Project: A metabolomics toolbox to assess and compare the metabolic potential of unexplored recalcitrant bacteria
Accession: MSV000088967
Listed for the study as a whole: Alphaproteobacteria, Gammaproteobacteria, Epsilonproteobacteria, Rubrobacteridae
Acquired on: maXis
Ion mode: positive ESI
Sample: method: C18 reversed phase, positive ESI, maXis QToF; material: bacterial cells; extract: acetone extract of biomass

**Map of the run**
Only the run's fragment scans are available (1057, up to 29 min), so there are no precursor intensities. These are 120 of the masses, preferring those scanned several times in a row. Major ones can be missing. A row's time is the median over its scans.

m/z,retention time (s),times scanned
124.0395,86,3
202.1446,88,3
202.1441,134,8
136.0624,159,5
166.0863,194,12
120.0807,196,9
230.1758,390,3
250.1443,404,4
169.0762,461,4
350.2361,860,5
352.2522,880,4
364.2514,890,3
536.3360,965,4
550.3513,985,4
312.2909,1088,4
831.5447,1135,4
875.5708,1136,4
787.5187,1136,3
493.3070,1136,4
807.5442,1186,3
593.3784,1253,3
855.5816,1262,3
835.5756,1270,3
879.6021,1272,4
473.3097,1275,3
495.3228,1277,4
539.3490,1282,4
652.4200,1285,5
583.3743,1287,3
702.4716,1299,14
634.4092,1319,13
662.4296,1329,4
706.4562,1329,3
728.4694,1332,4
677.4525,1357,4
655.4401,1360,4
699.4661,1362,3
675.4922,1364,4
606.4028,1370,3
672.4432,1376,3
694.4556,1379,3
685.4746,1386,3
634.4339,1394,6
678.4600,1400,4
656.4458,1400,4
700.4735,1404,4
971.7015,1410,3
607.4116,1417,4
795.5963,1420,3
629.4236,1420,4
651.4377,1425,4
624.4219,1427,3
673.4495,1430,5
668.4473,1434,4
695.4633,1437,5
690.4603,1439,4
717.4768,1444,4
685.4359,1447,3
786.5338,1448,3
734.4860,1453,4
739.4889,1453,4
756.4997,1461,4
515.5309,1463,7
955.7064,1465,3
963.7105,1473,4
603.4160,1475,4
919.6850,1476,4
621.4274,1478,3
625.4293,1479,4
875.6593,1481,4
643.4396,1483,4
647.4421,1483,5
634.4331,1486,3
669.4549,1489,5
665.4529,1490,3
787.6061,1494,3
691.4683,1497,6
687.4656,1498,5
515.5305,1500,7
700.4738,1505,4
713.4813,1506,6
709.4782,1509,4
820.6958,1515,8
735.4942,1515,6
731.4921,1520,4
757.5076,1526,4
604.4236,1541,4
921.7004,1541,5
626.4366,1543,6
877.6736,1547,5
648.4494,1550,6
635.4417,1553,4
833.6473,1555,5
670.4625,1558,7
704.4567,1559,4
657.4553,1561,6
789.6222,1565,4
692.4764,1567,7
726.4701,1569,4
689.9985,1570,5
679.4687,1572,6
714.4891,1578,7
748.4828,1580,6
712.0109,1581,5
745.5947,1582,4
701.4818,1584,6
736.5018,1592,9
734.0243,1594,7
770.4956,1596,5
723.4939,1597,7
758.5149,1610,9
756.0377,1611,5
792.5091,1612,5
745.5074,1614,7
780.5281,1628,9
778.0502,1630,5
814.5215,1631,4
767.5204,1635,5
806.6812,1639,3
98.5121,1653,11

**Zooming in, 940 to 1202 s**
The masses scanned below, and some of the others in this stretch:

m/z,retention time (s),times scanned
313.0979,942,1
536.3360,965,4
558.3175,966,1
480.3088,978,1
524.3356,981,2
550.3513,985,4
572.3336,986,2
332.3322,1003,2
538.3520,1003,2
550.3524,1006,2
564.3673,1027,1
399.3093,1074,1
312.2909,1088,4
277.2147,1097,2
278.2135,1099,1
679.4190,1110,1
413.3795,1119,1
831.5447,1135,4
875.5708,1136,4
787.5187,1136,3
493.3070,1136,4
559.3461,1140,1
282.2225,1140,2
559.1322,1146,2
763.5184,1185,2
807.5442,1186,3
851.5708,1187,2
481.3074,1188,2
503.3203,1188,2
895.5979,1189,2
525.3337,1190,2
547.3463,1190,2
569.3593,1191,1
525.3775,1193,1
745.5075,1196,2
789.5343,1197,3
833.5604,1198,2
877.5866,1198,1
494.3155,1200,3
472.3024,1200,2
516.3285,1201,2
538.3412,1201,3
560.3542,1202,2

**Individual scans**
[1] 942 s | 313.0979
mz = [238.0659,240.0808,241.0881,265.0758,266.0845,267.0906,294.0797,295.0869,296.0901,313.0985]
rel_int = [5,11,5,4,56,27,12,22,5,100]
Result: Ion C20H13N2O2+, likely [M+H]+ of C20H12N2O2; structure open. Confidence 0.98.
Ranked candidates for C20H12N2O2 [M+H]+: 5,8-dihydroquinolino[4,3-b]acridine-6,13-dione, O=c1c2ccccc2[nH]c2cc3c(=O)[nH]c4ccccc4c3cc12 (0.19); 5,12-dihydroquinolino[4,3-j]phenanthridine-6,13-dione, O=c1[nH]c2ccccc2c2cc3c(=O)[nH]c4ccccc4c3cc12 (0.13); O=c1[nH]c2ccccc2c2c1c(=O)[nH]c1c3ccccc3ccc12 (0.10); Quinacridone, O=c1c2ccccc2[nH]c2cc3c(=O)c4ccccc4[nH]c3cc12 (0.07); 5,13-dihydroquinolino[2,3-a]acridine-8,14-dione, O=c1c2ccccc2[nH]c2c1ccc1[nH]c3ccccc3c(=O)c12 (0.04); not listed (0.47)
Peak assignments: 240.0808: C18H10N+ loss of C2H3NO2; 266.0845: C19H10N2+•; 295.0869: C20H11N2O+ loss of H2O; 313.0985: C20H13N2O2+ precursor

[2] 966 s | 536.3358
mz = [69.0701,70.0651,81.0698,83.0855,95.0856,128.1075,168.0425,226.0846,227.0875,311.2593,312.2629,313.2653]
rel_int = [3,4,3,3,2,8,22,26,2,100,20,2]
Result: Tentatively CCCCCCC=CCCCCCCCC(=O)OCC(O)COP(=O)(O)OCCNC(=O)CCCC or a related isomer (C26H50NO8P, [M+H]+). Confidence 0.68. Class: Glycerophospholipids.
Peak assignments: 128.1075: C7H14NO+; 168.0425: C4H11NO4P+; 226.0846: C7H17NO5P+; 311.2593: C19H35O3+

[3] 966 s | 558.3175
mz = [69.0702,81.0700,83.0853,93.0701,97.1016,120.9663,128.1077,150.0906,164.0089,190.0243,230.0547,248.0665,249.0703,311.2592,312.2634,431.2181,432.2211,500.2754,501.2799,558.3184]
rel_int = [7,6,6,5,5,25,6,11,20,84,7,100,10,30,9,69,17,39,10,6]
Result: Comes out with scan 2, and the two masses fit one molecule, C26H50NO8P, as [M+H]+ there and [M+Na]+ here. Tentatively CCCCCCC=CCCCCCCCC(=O)OCC(O)COP(=O)(O)OCCNC(=O)CCCC or a related isomer (C26H50NO8P, [M+Na]+). Confidence 0.62. Class: Glycerophospholipids. This ion alone may not settle the call.
Peak assignments: 69.0702: C5H9+; 81.0700: C6H9+; 83.0853: C6H11+; 93.0701: C7H9+; 97.1016: C7H13+; 128.1077: C7H14NO+; 150.0906: C9H12NO+; 164.0089: C2H8NNaO4P+; 190.0243: C4H10NNaO4P+; 230.0547: C7H14NNaO4P+; 248.0665: C7H16NNaO5P+; 311.2592: C19H35O3+; 558.3184: C26H50NNaO8P+ precursor

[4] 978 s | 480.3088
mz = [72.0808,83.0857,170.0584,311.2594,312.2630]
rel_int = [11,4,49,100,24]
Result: Tentative composition C23H47NO7P+. The call may need more than this one scan. Confidence 0.73.
Ranked candidates for C23H46NO7P [M+H]+: CCCCCCCC=CCCCCCCCC(=O)OCC(O)COP(=O)(O)OCCNC (in silico) (0.07); not listed (0.93)
Peak assignments: 72.0808: C4H10N+; 83.0857: C6H11+; 170.0584: C4H13NO4P+; 311.2594: C19H35O3+

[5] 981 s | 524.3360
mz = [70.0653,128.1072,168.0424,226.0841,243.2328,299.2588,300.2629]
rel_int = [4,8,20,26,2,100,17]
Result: Tentatively CCCCCCCCCCCCCCC(=O)OCC(O)COP(=O)(O)OCCNC(=O)CCCC or a related isomer (C25H50NO8P, [M+H]+). Confidence 0.65. Class: Glycerophospholipids.
Peak assignments: 70.0653: C4H8N+; 128.1072: C7H14NO+; 168.0424: C4H11NO4P+; 226.0841: C7H17NO5P+; 299.2588: C18H35O3+

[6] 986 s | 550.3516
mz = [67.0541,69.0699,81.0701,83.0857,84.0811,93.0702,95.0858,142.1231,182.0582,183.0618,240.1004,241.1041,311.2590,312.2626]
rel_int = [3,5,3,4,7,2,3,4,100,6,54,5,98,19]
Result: Tentative composition C27H53NO8P+. Confidence 0.54. Class: Glycerophospholipids.
Ranked candidates for C27H52NO8P [M+H]+: CCCCCCC=CCCCCCCCC(=O)OCC(O)COP(=O)(O)OCCNC(=O)CCCCC (0.10); not listed (0.90)
Peak assignments: 69.0699: C5H9+; 84.0811: C5H10N+; 182.0582: C5H13NO4P+; 240.1004: C8H19NO5P+; 311.2590: C19H35O3+

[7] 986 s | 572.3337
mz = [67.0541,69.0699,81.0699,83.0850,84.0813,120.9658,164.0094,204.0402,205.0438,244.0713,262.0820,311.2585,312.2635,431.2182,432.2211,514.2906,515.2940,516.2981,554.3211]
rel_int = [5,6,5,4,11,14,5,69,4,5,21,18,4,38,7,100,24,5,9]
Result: Low-mass fragments fit 84.0813 C5H10N+, 69.0699 C5H9+.

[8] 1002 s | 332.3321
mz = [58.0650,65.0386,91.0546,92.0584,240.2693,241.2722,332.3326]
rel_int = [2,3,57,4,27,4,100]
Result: [M]+ of C23H42N: Benzyl-dimethyl-tetradecylammonium, CCCCCCCCCCCCCC[N+](C)(C)Cc1ccccc1, or an isomer much like it. Confidence 0.96. Class: Benzene and substituted derivatives.
Peak assignments: 65.0386: C5H5+; 91.0546: C7H7+; 240.2693: C16H34N+ loss of C7H8; 332.3326: C23H42N+ precursor

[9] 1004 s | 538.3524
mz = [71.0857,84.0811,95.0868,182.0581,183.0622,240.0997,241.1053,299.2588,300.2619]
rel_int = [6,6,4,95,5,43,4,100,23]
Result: Low-mass fragments fit 84.0811 C5H10N+, 71.0857 C5H11+.

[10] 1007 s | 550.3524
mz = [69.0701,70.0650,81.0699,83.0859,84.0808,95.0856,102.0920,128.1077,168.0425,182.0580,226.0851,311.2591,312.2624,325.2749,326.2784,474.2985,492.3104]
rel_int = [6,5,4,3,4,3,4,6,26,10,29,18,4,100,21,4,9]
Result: Low-mass fragments fit 128.1077 C7H14NO+, 69.0701 C5H9+. Candidate ion formulas, none certain: C34H48NO5+, score 0.42.

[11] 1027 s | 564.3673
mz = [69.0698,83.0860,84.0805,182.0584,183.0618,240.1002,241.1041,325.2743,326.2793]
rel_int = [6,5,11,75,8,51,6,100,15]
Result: Low-mass fragments fit 84.0805 C5H10N+, 83.0860 C6H11+, 69.0698 C5H9+.

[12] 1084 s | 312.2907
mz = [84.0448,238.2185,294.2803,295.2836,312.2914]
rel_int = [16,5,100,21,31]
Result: Ion C19H38NO2+, likely [M+H]+ of C19H37NO2; structure open. Confidence 0.82.
Peak assignments: 84.0448: C4H6NO+; 238.2185: C15H28NO+ loss of C4H10O; 294.2803: C19H36NO+ loss of H2O; 312.2914: C19H38NO2+ precursor

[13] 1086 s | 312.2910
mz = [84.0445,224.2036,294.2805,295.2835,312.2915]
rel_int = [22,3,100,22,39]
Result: Ion C19H38NO2+, likely [M+H]+ of C19H37NO2; structure open. Confidence 0.82.
Peak assignments: 84.0445: C4H6NO+; 294.2805: C19H36NO+ loss of H2O; 312.2915: C19H38NO2+ precursor

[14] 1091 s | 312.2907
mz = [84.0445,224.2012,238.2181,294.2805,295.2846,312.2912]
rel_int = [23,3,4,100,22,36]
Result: Ion C19H38NO2+, likely [M+H]+ of C19H37NO2; structure open. Confidence 0.82.
Peak assignments: 84.0445: C4H6NO+; 238.2181: C15H28NO+ loss of C4H10O; 294.2805: C19H36NO+ loss of H2O; 312.2912: C19H38NO2+ precursor

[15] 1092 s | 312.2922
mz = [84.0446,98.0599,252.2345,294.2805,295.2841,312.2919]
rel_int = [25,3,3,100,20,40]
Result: Ion C19H38NO2+, likely [M+H]+ of C19H37NO2; structure open. Confidence 0.82.
Peak assignments: 84.0446: C4H6NO+; 294.2805: C19H36NO+ loss of H2O; 312.2919: C19H38NO2+ precursor

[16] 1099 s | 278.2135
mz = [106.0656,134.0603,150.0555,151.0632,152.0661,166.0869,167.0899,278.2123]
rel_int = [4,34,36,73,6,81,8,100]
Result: C17H27NO2, seen as [M+H]+; assigned to 2-Ethylhexyl 4-(dimethylamino)benzoate, CCCCC(CC)COC(=O)c1ccc(N(C)C)cc1. Confidence 0.95. Class: Benzene and substituted derivatives.
Ranked candidates for C17H27NO2 [M+H]+: 2-Ethylhexyl 4-(dimethylamino)benzoate, CCCCC(CC)COC(=O)c1ccc(N(C)C)cc1 (0.95); not listed (0.05)
Peak assignments: 106.0656: C7H8N+; 134.0603: C8H8NO+; 150.0555: C8H8NO2+; 151.0632: C8H9NO2+•; 166.0869: C9H12NO2+ from *OC(=O)c1ccc(N(C)C)cc1; 278.2123: C17H28NO2+ precursor

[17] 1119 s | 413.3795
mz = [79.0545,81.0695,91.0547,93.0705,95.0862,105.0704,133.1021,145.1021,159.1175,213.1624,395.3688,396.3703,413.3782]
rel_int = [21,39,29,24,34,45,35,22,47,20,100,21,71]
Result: Tentative composition C29H49O+. Confidence 0.78. Class: Steroids and steroid derivatives.
Peak assignments: 79.0545: C6H7+; 81.0695: C6H9+; 91.0547: C7H7+; 93.0705: C7H9+; 95.0862: C7H11+; 105.0704: C8H9+; 133.1021: C10H13+; 145.1021: C11H13+; 159.1175: C12H15+; 395.3688: C29H47+ loss of H2O; 413.3782: C29H49O+ precursor

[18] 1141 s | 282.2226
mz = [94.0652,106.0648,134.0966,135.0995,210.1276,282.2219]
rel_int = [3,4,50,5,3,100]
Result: Tentatively N-phenyl-4-(2,4,4-trimethylpentan-2-yl)aniline, CC(C)(C)CC(C)(C)c1ccc(Nc2ccccc2)cc1 (C20H27N, [M+H]+). Confidence 0.57. Class: Benzene and substituted derivatives.
Ranked candidates for C20H27N [M+H]+: N-phenyl-4-(2,4,4-trimethylpentan-2-yl)aniline, CC(C)(C)CC(C)(C)c1ccc(Nc2ccccc2)cc1 (0.57); DBDPA, CC(C)(C)c1ccc(Nc2ccc(C(C)(C)C)cc2)cc1 (0.10); 4-(2-methylheptan-2-yl)-N-phenylaniline, CCCCCC(C)(C)c1ccc(Nc2ccccc2)cc1 (0.06); not listed (0.27)
Peak assignments: 94.0652: C6H8N+; 106.0648: C7H8N+; 134.0966: C9H12N+; 210.1276: C15H16N+ loss of C5H12; 282.2219: C20H28N+ precursor

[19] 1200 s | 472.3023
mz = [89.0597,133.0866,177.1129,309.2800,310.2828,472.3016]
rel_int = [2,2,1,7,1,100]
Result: Low-mass fragments fit 133.0866 C6H13O3+, 89.0597 C4H9O2+. Commonly read as 133.0866 (polyethylene glycol unit), 89.0597 (polyethylene glycol unit), though other structures fit.

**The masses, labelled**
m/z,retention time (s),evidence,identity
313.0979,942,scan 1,probably C20H12N2O2 [M+H]+
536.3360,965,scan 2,"tentatively CCCCCCC=CCCCCCCCC(=O)OCC(O)COP(=O)(O)OCCNC(=O)CCCC or an isomer, C26H50NO8P [M+H]+"
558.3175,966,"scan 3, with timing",probably [M+Na]+ of the molecule that gives 536.3360 (C26H50NO8P)
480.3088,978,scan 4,tentatively C23H47NO7P+
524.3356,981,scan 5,"tentatively CCCCCCCCCCCCCCC(=O)OCC(O)COP(=O)(O)OCCNC(=O)CCCC or an isomer, C25H50NO8P [M+H]+"
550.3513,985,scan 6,tentatively C27H53NO8P+
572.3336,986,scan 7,not assigned
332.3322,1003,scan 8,"Benzyl-dimethyl-tetradecylammonium or an isomer, C23H42N [M]+, usually a lab contaminant"
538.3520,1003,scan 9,not assigned
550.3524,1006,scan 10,not assigned
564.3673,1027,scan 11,not assigned
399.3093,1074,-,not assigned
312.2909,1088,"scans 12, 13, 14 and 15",probably C19H37NO2 [M+H]+
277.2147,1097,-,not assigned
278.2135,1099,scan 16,"2-Ethylhexyl 4-(dimethylamino)benzoate, C17H27NO2 [M+H]+"
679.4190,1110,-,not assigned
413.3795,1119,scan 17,tentatively C29H49O+
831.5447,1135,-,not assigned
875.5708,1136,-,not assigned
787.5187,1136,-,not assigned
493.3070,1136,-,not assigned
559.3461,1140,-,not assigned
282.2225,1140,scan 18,"tentatively N-phenyl-4-(2,4,4-trimethylpentan-2-yl)aniline, C20H27N [M+H]+, usually a lab contaminant"
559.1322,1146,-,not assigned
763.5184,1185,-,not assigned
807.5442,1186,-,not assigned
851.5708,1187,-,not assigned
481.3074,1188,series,"probably a PEG-type polymer or detergent, one of a series with steps of C2H4O"
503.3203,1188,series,"probably a PEG-type polymer or detergent, one of a series with steps of C2H4O"
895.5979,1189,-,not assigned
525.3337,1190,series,"probably a PEG-type polymer or detergent, one of a series with steps of C2H4O"
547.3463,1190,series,"probably a PEG-type polymer or detergent, one of a series with steps of C2H4O"
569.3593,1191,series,"probably a PEG-type polymer or detergent, one of a series with steps of C2H4O"
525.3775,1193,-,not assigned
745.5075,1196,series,"probably a PEG-type polymer or detergent, one of a series with steps of C2H4O"
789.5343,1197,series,"probably a PEG-type polymer or detergent, one of a series with steps of C2H4O"
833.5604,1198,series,"probably a PEG-type polymer or detergent, one of a series with steps of C2H4O"
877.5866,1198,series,"probably a PEG-type polymer or detergent, one of a series with steps of C2H4O"
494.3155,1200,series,"probably a PEG-type polymer or detergent, one of a series with steps of C2H4O"
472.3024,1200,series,"probably a PEG-type polymer or detergent, one of a series with steps of C2H4O"
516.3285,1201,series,"probably a PEG-type polymer or detergent, one of a series with steps of C2H4O"
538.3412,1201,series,"probably a PEG-type polymer or detergent, one of a series with steps of C2H4O"
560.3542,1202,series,"probably a PEG-type polymer or detergent, one of a series with steps of C2H4O"

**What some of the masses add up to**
- At 965 s, 2 masses probably come from one molecule, tentatively CCCCCCC=CCCCCCCCC(=O)OCC(O)COP(=O)(O)OCCNC(=O)CCCC or an isomer (C26H50NO8P): 536.3360 [M+H]+ and 558.3175 [M+Na]+.